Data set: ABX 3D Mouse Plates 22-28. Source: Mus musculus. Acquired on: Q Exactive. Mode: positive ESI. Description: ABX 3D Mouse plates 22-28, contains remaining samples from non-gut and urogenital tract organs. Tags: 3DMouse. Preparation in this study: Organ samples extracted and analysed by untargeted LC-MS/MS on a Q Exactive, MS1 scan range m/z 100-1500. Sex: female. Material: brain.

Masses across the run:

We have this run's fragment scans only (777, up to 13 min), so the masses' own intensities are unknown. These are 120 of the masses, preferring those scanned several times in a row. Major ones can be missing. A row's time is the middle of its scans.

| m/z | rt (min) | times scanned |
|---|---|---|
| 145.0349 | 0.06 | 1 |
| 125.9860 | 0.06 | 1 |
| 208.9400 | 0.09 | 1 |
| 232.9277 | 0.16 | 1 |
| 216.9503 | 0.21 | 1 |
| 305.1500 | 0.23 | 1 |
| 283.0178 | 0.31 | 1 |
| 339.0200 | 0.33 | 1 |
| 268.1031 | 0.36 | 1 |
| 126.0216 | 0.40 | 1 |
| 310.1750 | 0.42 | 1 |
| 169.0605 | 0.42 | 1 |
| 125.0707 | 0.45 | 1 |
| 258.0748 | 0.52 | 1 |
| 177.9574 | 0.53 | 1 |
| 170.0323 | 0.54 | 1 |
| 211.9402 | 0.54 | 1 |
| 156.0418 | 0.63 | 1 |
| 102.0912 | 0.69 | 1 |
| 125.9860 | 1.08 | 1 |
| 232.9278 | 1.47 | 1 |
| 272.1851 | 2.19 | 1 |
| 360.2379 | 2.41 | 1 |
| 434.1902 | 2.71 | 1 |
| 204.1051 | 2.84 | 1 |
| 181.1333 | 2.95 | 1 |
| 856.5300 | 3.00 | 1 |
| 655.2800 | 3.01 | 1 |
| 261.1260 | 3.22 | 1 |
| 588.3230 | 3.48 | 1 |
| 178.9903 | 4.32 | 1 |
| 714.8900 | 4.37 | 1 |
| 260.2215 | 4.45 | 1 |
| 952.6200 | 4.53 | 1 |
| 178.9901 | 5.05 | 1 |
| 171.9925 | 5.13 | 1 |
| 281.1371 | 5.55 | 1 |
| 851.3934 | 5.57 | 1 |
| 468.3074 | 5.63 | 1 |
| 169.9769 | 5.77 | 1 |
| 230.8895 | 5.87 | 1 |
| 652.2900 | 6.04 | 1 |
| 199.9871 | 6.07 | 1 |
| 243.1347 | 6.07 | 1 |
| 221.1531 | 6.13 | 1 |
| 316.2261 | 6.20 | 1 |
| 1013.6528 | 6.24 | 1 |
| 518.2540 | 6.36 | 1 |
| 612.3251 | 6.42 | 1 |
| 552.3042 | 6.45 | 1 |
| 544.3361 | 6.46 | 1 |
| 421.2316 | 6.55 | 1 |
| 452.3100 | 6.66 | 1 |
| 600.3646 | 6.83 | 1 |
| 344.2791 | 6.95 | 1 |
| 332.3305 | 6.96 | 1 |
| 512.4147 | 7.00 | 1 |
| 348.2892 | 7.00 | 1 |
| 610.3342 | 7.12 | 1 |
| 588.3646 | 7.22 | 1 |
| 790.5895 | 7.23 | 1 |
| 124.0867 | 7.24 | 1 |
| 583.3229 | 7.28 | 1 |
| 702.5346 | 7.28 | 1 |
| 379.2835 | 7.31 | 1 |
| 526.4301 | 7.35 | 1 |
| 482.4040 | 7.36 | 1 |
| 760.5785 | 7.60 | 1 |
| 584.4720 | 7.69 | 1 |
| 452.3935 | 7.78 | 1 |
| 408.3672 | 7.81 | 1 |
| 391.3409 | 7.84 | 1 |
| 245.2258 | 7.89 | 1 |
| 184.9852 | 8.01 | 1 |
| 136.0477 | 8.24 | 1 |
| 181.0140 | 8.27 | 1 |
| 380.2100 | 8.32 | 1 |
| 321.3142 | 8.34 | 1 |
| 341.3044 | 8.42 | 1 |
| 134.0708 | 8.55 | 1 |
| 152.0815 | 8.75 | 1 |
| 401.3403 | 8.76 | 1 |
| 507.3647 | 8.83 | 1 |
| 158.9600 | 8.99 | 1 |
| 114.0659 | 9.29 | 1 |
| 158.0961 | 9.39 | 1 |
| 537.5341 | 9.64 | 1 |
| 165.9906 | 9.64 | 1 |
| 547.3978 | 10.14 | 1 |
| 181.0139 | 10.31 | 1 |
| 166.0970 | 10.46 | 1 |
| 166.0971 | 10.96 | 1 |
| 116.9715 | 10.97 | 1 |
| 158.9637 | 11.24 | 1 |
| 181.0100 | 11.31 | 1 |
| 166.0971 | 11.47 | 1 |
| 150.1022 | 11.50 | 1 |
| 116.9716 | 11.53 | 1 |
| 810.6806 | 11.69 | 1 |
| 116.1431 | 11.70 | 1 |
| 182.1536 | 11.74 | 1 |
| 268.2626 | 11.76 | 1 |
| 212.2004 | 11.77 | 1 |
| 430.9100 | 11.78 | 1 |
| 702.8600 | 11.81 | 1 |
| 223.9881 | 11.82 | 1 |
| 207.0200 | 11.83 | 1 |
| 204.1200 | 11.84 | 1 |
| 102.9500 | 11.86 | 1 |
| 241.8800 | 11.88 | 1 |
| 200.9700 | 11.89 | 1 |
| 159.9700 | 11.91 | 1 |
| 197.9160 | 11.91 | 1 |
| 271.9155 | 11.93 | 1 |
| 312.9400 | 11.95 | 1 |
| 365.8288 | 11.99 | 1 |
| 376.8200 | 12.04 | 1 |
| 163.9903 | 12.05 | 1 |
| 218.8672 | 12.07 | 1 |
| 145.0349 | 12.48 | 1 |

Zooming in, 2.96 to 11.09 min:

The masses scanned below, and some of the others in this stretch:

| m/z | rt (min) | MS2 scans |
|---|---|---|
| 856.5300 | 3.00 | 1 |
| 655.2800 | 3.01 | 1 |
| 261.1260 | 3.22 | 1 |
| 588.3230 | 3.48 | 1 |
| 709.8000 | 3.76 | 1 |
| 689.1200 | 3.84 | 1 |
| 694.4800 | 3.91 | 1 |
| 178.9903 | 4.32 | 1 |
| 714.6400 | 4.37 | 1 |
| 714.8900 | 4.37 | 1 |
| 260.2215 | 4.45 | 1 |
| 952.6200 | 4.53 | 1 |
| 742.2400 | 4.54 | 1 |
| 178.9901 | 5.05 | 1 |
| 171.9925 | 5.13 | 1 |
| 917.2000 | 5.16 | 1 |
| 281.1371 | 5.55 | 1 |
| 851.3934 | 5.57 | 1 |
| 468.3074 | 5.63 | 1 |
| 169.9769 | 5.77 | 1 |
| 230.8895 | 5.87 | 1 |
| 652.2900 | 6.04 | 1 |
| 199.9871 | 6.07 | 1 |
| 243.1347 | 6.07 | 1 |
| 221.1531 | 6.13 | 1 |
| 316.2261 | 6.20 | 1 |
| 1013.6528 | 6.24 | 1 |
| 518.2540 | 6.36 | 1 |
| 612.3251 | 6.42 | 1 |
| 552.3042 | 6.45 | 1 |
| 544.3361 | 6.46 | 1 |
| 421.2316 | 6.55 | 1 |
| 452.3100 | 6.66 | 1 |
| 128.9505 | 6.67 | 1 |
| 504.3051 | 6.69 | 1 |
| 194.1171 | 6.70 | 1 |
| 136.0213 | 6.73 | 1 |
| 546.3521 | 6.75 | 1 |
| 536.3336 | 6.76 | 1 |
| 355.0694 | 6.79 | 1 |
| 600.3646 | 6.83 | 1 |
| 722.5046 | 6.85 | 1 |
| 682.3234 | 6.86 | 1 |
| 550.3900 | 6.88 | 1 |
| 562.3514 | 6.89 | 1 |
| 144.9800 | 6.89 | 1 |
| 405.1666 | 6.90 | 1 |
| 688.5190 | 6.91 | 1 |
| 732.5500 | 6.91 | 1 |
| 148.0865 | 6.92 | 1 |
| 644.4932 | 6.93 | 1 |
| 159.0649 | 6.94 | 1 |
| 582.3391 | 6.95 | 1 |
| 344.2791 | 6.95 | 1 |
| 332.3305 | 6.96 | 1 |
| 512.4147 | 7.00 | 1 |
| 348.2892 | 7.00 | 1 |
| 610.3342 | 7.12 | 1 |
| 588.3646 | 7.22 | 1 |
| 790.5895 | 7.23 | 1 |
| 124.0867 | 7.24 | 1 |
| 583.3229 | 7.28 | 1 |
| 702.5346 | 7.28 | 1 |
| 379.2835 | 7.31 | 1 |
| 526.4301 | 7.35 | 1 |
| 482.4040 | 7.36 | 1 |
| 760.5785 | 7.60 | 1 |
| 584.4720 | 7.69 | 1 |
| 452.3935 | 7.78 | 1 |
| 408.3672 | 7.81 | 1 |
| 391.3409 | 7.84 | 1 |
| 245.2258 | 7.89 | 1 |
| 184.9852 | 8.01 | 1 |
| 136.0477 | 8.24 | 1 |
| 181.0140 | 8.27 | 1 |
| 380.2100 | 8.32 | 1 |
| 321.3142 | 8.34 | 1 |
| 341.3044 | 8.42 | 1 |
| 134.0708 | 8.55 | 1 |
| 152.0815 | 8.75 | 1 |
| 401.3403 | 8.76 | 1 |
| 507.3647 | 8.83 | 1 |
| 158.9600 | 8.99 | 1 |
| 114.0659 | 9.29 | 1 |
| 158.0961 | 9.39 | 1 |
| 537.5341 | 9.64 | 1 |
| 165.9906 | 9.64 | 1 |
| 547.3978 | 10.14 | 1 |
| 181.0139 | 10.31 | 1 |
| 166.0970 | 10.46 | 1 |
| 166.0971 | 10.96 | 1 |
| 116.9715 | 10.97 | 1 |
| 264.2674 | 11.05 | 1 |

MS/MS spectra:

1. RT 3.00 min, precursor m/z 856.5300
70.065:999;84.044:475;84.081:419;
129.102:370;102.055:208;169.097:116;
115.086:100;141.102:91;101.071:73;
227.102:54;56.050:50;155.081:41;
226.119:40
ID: Fragments with one fitting formula: 169.097 C8H13N2O2+, 141.102 C7H13N2O+, 129.102 C6H13N2O+, 115.086 C5H11N2O+, 102.055 C4H8NO2+, 101.071 C4H9N2O+, 84.081 C5H10N+, 84.044 C4H6NO+, 70.065 C4H8N+, 56.050 C3H6N+. Possible markers: 84.081 (lysine or pipecolate immonium), 84.044 (glutamate or glutamine fragment), 70.065 (proline immonium).

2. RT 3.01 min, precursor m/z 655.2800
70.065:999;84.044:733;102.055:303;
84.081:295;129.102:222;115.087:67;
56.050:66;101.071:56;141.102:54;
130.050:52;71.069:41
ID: Fragments with one fitting formula: 141.102 C7H13N2O+, 130.050 C5H8NO3+, 129.102 C6H13N2O+, 115.087 C5H11N2O+, 102.055 C4H8NO2+, 101.071 C4H9N2O+, 84.081 C5H10N+, 84.044 C4H6NO+, 70.065 C4H8N+, 56.050 C3H6N+. Possible markers: 84.081 (lysine or pipecolate immonium), 84.044 (glutamate or glutamine fragment), 70.065 (proline immonium).

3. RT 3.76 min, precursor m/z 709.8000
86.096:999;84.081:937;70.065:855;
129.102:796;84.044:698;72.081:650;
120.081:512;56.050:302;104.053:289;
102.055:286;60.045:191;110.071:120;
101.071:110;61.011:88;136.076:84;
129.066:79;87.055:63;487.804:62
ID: Fragments with one fitting formula: 136.076 C8H10NO+, 129.102 C6H13N2O+, 129.066 C5H9N2O2+, 120.081 C8H10N+, 110.071 C5H8N3+, 102.055 C4H8NO2+, 101.071 C4H9N2O+, 87.055 C3H7N2O+, 86.096 C5H12N+, 84.081 C5H10N+, 84.044 C4H6NO+, 72.081 C4H10N+, 70.065 C4H8N+, 60.045 C2H6NO+. Possible markers: 120.081 (phenylalanine immonium), 86.096 (leucine or isoleucine immonium), 84.081 (lysine or pipecolate immonium).

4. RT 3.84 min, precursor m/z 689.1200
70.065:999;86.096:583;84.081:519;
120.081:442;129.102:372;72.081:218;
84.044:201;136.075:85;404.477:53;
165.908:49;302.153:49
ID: Fragments with one fitting formula: 136.075 C8H10NO+, 129.102 C6H13N2O+, 120.081 C8H10N+, 86.096 C5H12N+, 84.081 C5H10N+, 84.044 C4H6NO+, 72.081 C4H10N+, 70.065 C4H8N+. Possible markers: 120.081 (phenylalanine immonium), 86.096 (leucine or isoleucine immonium), 84.081 (lysine or pipecolate immonium).

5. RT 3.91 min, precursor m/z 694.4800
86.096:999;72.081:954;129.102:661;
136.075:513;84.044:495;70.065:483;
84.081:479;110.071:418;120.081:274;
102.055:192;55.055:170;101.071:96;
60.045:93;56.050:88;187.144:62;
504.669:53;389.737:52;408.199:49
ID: Fragments with one fitting formula: 136.075 C8H10NO+, 129.102 C6H13N2O+, 120.081 C8H10N+, 110.071 C5H8N3+, 102.055 C4H8NO2+, 101.071 C4H9N2O+, 86.096 C5H12N+, 84.081 C5H10N+, 84.044 C4H6NO+, 72.081 C4H10N+, 70.065 C4H8N+, 60.045 C2H6NO+, 56.050 C3H6N+, 55.055 C4H7+. Possible markers: 136.075 (tyrosine immonium), 120.081 (phenylalanine immonium), 110.071 (histidine immonium).

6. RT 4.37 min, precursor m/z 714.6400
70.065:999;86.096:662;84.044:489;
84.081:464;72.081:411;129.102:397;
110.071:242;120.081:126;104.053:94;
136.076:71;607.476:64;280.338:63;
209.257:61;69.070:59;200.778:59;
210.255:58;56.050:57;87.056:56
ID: Fragments with one fitting formula: 129.102 C6H13N2O+, 120.081 C8H10N+, 110.071 C5H8N3+, 87.056 C3H7N2O+, 86.096 C5H12N+, 84.081 C5H10N+, 84.044 C4H6NO+, 72.081 C4H10N+, 70.065 C4H8N+, 69.070 C5H9+, 56.050 C3H6N+. Possible markers: 110.071 (histidine immonium), 86.096 (leucine or isoleucine immonium), 84.081 (lysine or pipecolate immonium).

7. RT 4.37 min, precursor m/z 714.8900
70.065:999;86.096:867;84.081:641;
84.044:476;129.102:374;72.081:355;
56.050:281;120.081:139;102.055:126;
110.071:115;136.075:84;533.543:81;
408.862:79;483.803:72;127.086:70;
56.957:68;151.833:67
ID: Fragments with one fitting formula: 136.075 C8H10NO+, 129.102 C6H13N2O+, 127.086 C6H11N2O+, 120.081 C8H10N+, 110.071 C5H8N3+, 102.055 C4H8NO2+, 86.096 C5H12N+, 84.081 C5H10N+, 84.044 C4H6NO+, 72.081 C4H10N+, 70.065 C4H8N+, 56.050 C3H6N+. Possible markers: 86.096 (leucine or isoleucine immonium), 84.081 (lysine or pipecolate immonium), 84.044 (glutamate or glutamine fragment).

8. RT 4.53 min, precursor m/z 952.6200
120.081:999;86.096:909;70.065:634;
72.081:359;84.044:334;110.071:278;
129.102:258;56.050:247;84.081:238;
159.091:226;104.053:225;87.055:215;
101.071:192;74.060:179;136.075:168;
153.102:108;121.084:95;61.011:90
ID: Fragments with one fitting formula: 159.091 C10H11N2+, 153.102 C8H13N2O+, 136.075 C8H10NO+, 129.102 C6H13N2O+, 120.081 C8H10N+, 110.071 C5H8N3+, 101.071 C4H9N2O+, 87.055 C3H7N2O+, 86.096 C5H12N+, 84.081 C5H10N+, 84.044 C4H6NO+, 74.060 C3H8NO+, 72.081 C4H10N+, 70.065 C4H8N+, 56.050 C3H6N+. Possible markers: 159.091 (tryptophan immonium), 136.075 (tyrosine immonium), 120.081 (phenylalanine immonium).

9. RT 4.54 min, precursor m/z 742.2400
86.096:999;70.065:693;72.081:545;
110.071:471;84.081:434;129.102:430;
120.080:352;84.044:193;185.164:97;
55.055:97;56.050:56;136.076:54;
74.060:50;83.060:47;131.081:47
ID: Fragments with one fitting formula: 136.076 C8H10NO+, 129.102 C6H13N2O+, 120.080 C8H10N+, 110.071 C5H8N3+, 86.096 C5H12N+, 84.081 C5H10N+, 84.044 C4H6NO+, 74.060 C3H8NO+, 72.081 C4H10N+, 70.065 C4H8N+, 56.050 C3H6N+, 55.055 C4H7+. Possible markers: 120.080 (phenylalanine immonium), 110.071 (histidine immonium), 86.096 (leucine or isoleucine immonium).

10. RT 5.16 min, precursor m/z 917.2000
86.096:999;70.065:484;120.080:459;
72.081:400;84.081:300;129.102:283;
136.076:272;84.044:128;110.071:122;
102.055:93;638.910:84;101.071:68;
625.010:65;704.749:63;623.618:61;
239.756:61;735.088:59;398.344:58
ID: Fragments with one fitting formula: 136.076 C8H10NO+, 129.102 C6H13N2O+, 120.080 C8H10N+, 110.071 C5H8N3+, 102.055 C4H8NO2+, 101.071 C4H9N2O+, 86.096 C5H12N+, 84.081 C5H10N+, 84.044 C4H6NO+, 72.081 C4H10N+, 70.065 C4H8N+. Possible markers: 136.076 (tyrosine immonium), 120.080 (phenylalanine immonium), 86.096 (leucine or isoleucine immonium).

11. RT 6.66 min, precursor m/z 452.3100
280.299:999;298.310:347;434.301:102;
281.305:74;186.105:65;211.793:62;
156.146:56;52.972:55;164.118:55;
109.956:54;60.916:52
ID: Candidate ion formulas, none certain: C24H42N3O5+, score 0.83. Top candidate: [M+H]+ of C24H41N3O5. Under C24H42N3O5+: assigned ions: 434.301 C24H40N3O4+, 280.299 C19H38N+, 164.118 C9H14N3+.

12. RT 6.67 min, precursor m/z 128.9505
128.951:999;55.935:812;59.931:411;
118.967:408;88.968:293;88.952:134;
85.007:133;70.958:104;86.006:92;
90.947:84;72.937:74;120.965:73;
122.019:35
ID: Likely inorganic or metal-containing ion.

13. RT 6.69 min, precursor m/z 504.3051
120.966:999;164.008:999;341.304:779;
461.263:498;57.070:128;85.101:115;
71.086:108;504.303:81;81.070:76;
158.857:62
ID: The ion is C23H48NNaO7P+.
Peaks:
  57.070 = C4H9+
  71.086 = C5H11+
  81.070 = C6H9+
  85.101 = C6H13+
  164.008 = C2H8NNaO4P+
  341.304 = C21H41O3+
  461.263 = C21H43NaO7P+
  504.303 = C23H48NNaO7P+ (precursor)

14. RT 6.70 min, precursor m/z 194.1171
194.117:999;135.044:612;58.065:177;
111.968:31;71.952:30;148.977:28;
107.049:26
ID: Tentatively (4-carboxyphenyl)methyl-trimethylazanium, C[N+](C)(C)Cc1ccc(C(=O)O)cc1 (C11H16NO2, [M]+).
Peaks:
  58.065 = C3H8N+
  107.049 = C7H7O+
  135.044 = C8H7O2+
  194.117 = C11H16NO2+ (precursor)
Structure candidates for C11H16NO2 [M]+, most likely first:
  (4-carboxyphenyl)methyl-trimethylazanium, C[N+](C)(C)Cc1ccc(C(=O)O)cc1 (58%)
  (3-carboxyphenyl)methyl-trimethylazanium, C[N+](C)(C)Cc1cccc(C(=O)O)c1 (6%)
  other (36%)

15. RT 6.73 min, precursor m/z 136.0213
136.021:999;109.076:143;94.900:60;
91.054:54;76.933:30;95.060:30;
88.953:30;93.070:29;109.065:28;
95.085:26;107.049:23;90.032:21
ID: Likely inorganic or metal-containing ion. This scan alone may not settle the call.

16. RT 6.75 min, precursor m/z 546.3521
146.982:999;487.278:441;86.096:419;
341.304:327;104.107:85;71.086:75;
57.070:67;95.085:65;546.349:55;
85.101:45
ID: C26H54NNaO7P+; most likely C26H54NO7P as [M+Na]+. No structure assigned.
Peaks:
  57.070 = C4H9+
  71.086 = C5H11+
  85.101 = C6H13+
  86.096 = C5H12N+
  95.085 = C7H11+
  104.107 = C5H14NO+
  146.982 = C2H5NaO4P+
  341.304 = C21H41O3+
  487.278 = C23H45NaO7P+
  546.349 = C26H54NNaO7P+ (precursor)

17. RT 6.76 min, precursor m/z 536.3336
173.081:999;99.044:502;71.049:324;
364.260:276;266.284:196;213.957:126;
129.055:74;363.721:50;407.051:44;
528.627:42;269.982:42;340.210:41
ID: The ion is C26H51NO8P+. Class: Glycerophospholipids. This scan alone may not settle the call.
Peaks:
  71.049 = C4H7O+
  99.044 = C5H7O2+
  129.055 = C6H9O3+
  173.081 = C8H13O4+
  266.284 = C18H36N+
  364.260 = C18H39NO4P+

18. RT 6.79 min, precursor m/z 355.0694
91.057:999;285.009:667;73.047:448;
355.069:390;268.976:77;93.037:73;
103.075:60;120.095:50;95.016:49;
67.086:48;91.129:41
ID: Likely siloxane background ion.

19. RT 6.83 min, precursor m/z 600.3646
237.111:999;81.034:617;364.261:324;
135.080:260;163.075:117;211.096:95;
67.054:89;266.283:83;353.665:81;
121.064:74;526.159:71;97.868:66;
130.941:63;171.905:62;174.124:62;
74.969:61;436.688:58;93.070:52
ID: Best ion formula, uncertain: C29H56NNaO8P+. This scan alone may not settle the call.
Peaks:
  67.054 = C5H7+
  81.034 = C5H5O+
  93.070 = C7H9+
  121.064 = C8H9O+
  135.080 = C9H11O+
  163.075 = C10H11O2+
  174.124 = C10H17NNa+
  211.096 = C11H15O4+
  237.111 = C13H17O4+
  266.283 = C18H36N+
  364.261 = C18H39NO4P+

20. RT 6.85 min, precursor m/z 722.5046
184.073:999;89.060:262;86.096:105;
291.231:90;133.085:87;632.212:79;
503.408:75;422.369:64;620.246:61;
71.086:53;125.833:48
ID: Fragments with one fitting formula: 133.085 C6H13O3+, 89.060 C4H9O2+, 86.096 C5H12N+, 71.086 C5H11+. Possible markers: 89.060 (polyethylene glycol unit).

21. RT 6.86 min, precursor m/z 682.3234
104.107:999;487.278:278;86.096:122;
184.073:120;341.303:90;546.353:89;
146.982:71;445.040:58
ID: Fragments with one fitting formula: 104.107 C5H14NO+, 86.096 C5H12N+. Possible markers: 104.107 (choline).

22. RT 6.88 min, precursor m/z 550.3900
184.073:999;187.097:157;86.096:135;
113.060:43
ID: Fragments with one fitting formula: 86.096 C5H12N+. Candidate ion formulas, none certain: C35H52NO4+, score 0.10.

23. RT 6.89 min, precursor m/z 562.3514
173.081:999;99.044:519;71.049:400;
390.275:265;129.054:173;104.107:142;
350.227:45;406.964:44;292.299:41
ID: Candidate ion formulas, none certain: C35H48NO5+, score 0.72. Under C35H48NO5+: fragment formulas: 292.299 C20H38N+, 173.081 C8H13O4+, 129.054 C6H9O3+, 104.107 C5H14NO+, 99.044 C5H7O2+, 71.049 C4H7O+.

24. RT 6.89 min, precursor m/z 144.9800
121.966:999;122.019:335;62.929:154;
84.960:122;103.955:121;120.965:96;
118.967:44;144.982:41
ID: Likely inorganic or metal-containing ion.

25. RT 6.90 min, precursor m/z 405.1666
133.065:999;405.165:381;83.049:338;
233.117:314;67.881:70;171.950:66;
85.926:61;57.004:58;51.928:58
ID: Fragments with one fitting formula: 83.049 C5H7O+. Candidate ion formulas, none certain: C18H30O8P+, score 0.28.

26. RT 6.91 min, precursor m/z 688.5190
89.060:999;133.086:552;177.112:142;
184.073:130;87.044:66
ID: [M+NH4]+ of C34H70O12; a weak lead is CCCCCCCCCCCCOCCOCCOCCOCCOCCOCCOCCOCCOCCOCCOCCO or something close to it.
Peaks:
  87.044 = C4H7O2+
  89.060 = C4H9O2+
  133.086 = C6H13O3+
  177.112 = C8H17O4+

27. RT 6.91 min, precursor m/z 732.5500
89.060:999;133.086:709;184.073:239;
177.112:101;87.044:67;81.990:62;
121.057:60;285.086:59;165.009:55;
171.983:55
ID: Fragments with one fitting formula: 133.086 C6H13O3+, 89.060 C4H9O2+, 87.044 C4H7O2+. Possible markers: 133.086 (polyethylene glycol unit), 89.060 (polyethylene glycol unit).

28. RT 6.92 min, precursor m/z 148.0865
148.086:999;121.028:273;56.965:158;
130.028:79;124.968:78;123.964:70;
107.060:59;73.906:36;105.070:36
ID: Best ion formula, uncertain: C8H10N3+.

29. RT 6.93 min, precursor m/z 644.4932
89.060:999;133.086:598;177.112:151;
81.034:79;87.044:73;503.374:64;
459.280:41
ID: C32H70NO11+; most likely C32H66O11 as [M+NH4]+. No structure assigned.
Peaks:
  81.034 = C5H5O+
  87.044 = C4H7O2+
  89.060 = C4H9O2+
  133.086 = C6H13O3+
  177.112 = C8H17O4+
  459.280 = C20H43O11+
Structure candidates for C32H66O11 [M+NH4]+, most likely first:
  CCCCCCCCCCCCOCCOCCOCCOCCOCCOCCOCCOCCOCCOCCO (37%)
  CC(C)CC(C)CC(CC(C)C)OCCOCCOCCOCCOCCOCCOCCOCCOCCOCCO (6%)
  CCCCCCCCCCC(C)OCCOCCOCCOCCOCCOCCOCCOCCOCCOCCO (in silico) (4%)
  other (53%)

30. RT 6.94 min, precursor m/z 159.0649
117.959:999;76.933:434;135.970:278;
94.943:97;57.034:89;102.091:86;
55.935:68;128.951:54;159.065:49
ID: Best ion formula, uncertain: C7H11O4+. This scan alone may not settle the call. Some main peaks are unassigned, so the spectrum may be mixed.

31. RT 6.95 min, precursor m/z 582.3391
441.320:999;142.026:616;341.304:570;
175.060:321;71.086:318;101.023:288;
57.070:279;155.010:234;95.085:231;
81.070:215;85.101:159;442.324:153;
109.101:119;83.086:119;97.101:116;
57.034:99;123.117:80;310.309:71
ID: Tentatively the lipid PE 22:1;O2 (C27H52NO10P, [M+H]+).
Peaks:
  57.034 = C3H5O+
  57.070 = C4H9+
  71.086 = C5H11+
  81.070 = C6H9+
  83.086 = C6H11+
  85.101 = C6H13+
  95.085 = C7H11+
  97.101 = C7H13+
  101.023 = C4H5O3+
  109.101 = C8H13+
  123.117 = C9H15+
  142.026 = C2H9NO4P+
  155.010 = C3H8O5P+
  175.060 = C7H11O5+
  310.309 = C20H40NO+
  341.304 = C21H41O3+
  441.320 = C25H45O6+

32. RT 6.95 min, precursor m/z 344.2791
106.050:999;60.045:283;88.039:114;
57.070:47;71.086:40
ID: C19H37NO4, seen as [M+H]+. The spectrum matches Ser-C16:0, CCCCCCCCCCCCCCCC(=O)NC(CO)C(=O)O (MSI level 2). The spectrum does not place double bonds or branches.
Peaks:
  57.070 = C4H9+
  60.045 = C2H6NO+
  71.086 = C5H11+
  88.039 = C3H6NO2+
  106.050 = C3H8NO3+

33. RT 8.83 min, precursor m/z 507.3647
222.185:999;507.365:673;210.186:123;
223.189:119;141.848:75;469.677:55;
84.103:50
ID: Best ion formula, uncertain: C28H52NaO6+. This scan alone may not settle the call. Some main peaks are unassigned, so the spectrum may be mixed.

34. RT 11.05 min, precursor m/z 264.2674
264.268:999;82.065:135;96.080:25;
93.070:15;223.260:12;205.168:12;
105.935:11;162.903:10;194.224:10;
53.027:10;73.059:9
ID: The ion is C18H34N+. This scan alone may not settle the call.
Peaks:
  82.065 = C5H8N+
  93.070 = C7H9+
  96.080 = C6H10N+
  264.268 = C18H34N+ (precursor)

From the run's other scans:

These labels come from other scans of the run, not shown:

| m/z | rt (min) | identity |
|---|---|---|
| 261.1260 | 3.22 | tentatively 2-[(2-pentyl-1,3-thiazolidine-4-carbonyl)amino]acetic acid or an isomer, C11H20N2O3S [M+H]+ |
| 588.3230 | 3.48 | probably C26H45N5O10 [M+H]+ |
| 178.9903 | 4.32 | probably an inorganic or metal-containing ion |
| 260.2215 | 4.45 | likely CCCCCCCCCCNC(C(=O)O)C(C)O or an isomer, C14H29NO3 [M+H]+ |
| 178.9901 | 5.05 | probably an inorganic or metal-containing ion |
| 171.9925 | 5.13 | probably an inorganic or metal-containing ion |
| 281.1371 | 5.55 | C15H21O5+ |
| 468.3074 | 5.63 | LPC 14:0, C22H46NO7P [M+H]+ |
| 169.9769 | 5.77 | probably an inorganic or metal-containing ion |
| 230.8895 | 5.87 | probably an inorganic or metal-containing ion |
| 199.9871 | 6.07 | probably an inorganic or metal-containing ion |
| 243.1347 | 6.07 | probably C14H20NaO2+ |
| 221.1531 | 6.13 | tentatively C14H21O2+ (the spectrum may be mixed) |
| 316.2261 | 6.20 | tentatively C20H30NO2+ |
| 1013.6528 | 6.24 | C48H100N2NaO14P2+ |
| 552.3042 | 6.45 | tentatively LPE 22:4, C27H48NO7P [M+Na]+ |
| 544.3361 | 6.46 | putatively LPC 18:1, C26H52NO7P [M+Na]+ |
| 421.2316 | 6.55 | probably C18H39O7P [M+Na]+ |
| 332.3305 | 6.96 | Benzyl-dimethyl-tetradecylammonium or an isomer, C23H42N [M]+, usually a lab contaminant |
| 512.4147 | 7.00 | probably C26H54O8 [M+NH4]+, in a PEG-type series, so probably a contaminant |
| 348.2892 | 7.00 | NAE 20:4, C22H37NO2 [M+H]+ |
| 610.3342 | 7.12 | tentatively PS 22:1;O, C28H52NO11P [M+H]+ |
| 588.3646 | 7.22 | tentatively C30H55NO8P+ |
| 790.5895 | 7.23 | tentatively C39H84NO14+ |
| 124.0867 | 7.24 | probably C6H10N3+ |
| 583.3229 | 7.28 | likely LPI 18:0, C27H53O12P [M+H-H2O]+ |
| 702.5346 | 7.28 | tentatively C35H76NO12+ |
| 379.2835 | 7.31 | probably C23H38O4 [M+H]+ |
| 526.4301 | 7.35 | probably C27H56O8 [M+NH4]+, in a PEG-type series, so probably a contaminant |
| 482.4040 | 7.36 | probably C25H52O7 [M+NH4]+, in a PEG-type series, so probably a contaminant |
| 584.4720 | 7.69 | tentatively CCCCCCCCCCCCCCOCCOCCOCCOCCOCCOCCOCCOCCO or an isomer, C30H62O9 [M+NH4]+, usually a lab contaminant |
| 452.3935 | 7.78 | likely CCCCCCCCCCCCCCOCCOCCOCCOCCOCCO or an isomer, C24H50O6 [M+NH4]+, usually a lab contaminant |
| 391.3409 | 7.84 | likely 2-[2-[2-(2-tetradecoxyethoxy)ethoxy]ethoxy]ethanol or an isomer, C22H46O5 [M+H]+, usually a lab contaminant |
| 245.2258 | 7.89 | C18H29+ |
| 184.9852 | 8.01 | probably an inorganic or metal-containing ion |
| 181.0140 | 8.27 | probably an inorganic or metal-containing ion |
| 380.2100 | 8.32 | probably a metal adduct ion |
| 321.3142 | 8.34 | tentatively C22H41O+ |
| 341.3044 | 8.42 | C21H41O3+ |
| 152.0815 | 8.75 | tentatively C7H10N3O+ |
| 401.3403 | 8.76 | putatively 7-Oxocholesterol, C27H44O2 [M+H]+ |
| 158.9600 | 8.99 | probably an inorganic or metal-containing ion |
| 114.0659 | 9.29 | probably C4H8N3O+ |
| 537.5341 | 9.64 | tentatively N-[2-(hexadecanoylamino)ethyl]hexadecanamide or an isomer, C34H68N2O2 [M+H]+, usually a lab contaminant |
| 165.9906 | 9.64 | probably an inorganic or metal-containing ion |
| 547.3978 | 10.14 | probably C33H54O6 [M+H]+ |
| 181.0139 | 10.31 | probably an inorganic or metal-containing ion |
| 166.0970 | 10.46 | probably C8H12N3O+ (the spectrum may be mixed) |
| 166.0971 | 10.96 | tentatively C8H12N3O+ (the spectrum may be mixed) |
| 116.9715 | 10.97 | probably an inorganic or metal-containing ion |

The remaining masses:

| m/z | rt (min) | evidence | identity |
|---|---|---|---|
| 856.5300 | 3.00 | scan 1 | no label |
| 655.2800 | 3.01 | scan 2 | no label |
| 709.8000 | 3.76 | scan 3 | no label |
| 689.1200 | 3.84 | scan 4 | no label |
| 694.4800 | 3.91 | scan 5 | no label |
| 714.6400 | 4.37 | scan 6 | no label |
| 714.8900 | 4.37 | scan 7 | no label |
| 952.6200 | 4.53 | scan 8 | no label |
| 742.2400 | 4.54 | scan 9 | no label |
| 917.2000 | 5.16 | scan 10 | no label |
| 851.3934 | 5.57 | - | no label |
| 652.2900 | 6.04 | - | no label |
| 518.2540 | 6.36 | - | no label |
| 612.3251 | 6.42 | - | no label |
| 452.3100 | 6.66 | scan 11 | no label |
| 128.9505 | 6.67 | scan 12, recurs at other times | probably an inorganic or metal-containing ion (perhaps background, or a peak's tail) |
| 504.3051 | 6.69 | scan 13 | C23H48NNaO7P+ |
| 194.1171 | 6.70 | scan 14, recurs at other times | tentatively (4-carboxyphenyl)methyl-trimethylazanium, C11H16NO2 [M]+, usually a lab contaminant (perhaps background, or a peak's tail) |
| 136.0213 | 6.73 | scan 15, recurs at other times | probably an inorganic or metal-containing ion (perhaps background, or a peak's tail) |
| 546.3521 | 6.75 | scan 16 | probably C26H54NO7P [M+Na]+ |
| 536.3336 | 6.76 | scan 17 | probably C26H51NO8P+ |
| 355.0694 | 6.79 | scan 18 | probably a siloxane background ion |
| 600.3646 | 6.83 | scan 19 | tentatively C29H56NNaO8P+ |
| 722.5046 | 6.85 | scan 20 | no label |
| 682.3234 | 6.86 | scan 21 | no label |
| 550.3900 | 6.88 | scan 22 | no label |
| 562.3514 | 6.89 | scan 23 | no label |
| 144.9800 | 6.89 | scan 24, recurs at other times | probably an inorganic or metal-containing ion (perhaps background, or a peak's tail) |
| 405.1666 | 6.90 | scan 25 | no label |
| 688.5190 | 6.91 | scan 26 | tentatively CCCCCCCCCCCCOCCOCCOCCOCCOCCOCCOCCOCCOCCOCCOCCO or an isomer, C34H70O12 [M+NH4]+, usually a lab contaminant |
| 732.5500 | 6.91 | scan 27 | no label |
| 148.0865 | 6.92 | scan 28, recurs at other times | tentatively C8H10N3+ (perhaps background, or a peak's tail) |
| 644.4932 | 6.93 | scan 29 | probably C32H66O11 [M+NH4]+, in a PEG-type series, so probably a contaminant |
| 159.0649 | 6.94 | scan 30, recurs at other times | tentatively C7H11O4+ (the spectrum may be mixed) (perhaps background, or a peak's tail) |
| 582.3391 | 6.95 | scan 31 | tentatively PE 22:1;O2, C27H52NO10P [M+H]+ |
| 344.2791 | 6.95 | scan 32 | putatively Ser-C16:0 or an isomer, C19H37NO4 [M+H]+ |
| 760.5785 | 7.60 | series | probably an ethoxylated polymer, in a series with steps of C2H4O |
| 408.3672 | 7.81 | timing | probably [M+NH4]+ of the molecule that gives 391.3409 (C22H46O5), usually a lab contaminant |
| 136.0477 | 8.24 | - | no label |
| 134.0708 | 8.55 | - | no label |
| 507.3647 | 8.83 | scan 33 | tentatively C28H52NaO6+ (the spectrum may be mixed) |
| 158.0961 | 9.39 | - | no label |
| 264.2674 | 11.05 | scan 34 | probably C18H34N+ |

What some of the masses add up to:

- At 7.84 min, 2 masses probably come from one molecule, likely 2-[2-[2-(2-tetradecoxyethoxy)ethoxy]ethoxy]ethanol or an isomer (C22H46O5), usually a lab contaminant: 391.3409 [M+H]+ and 408.3672 [M+NH4]+.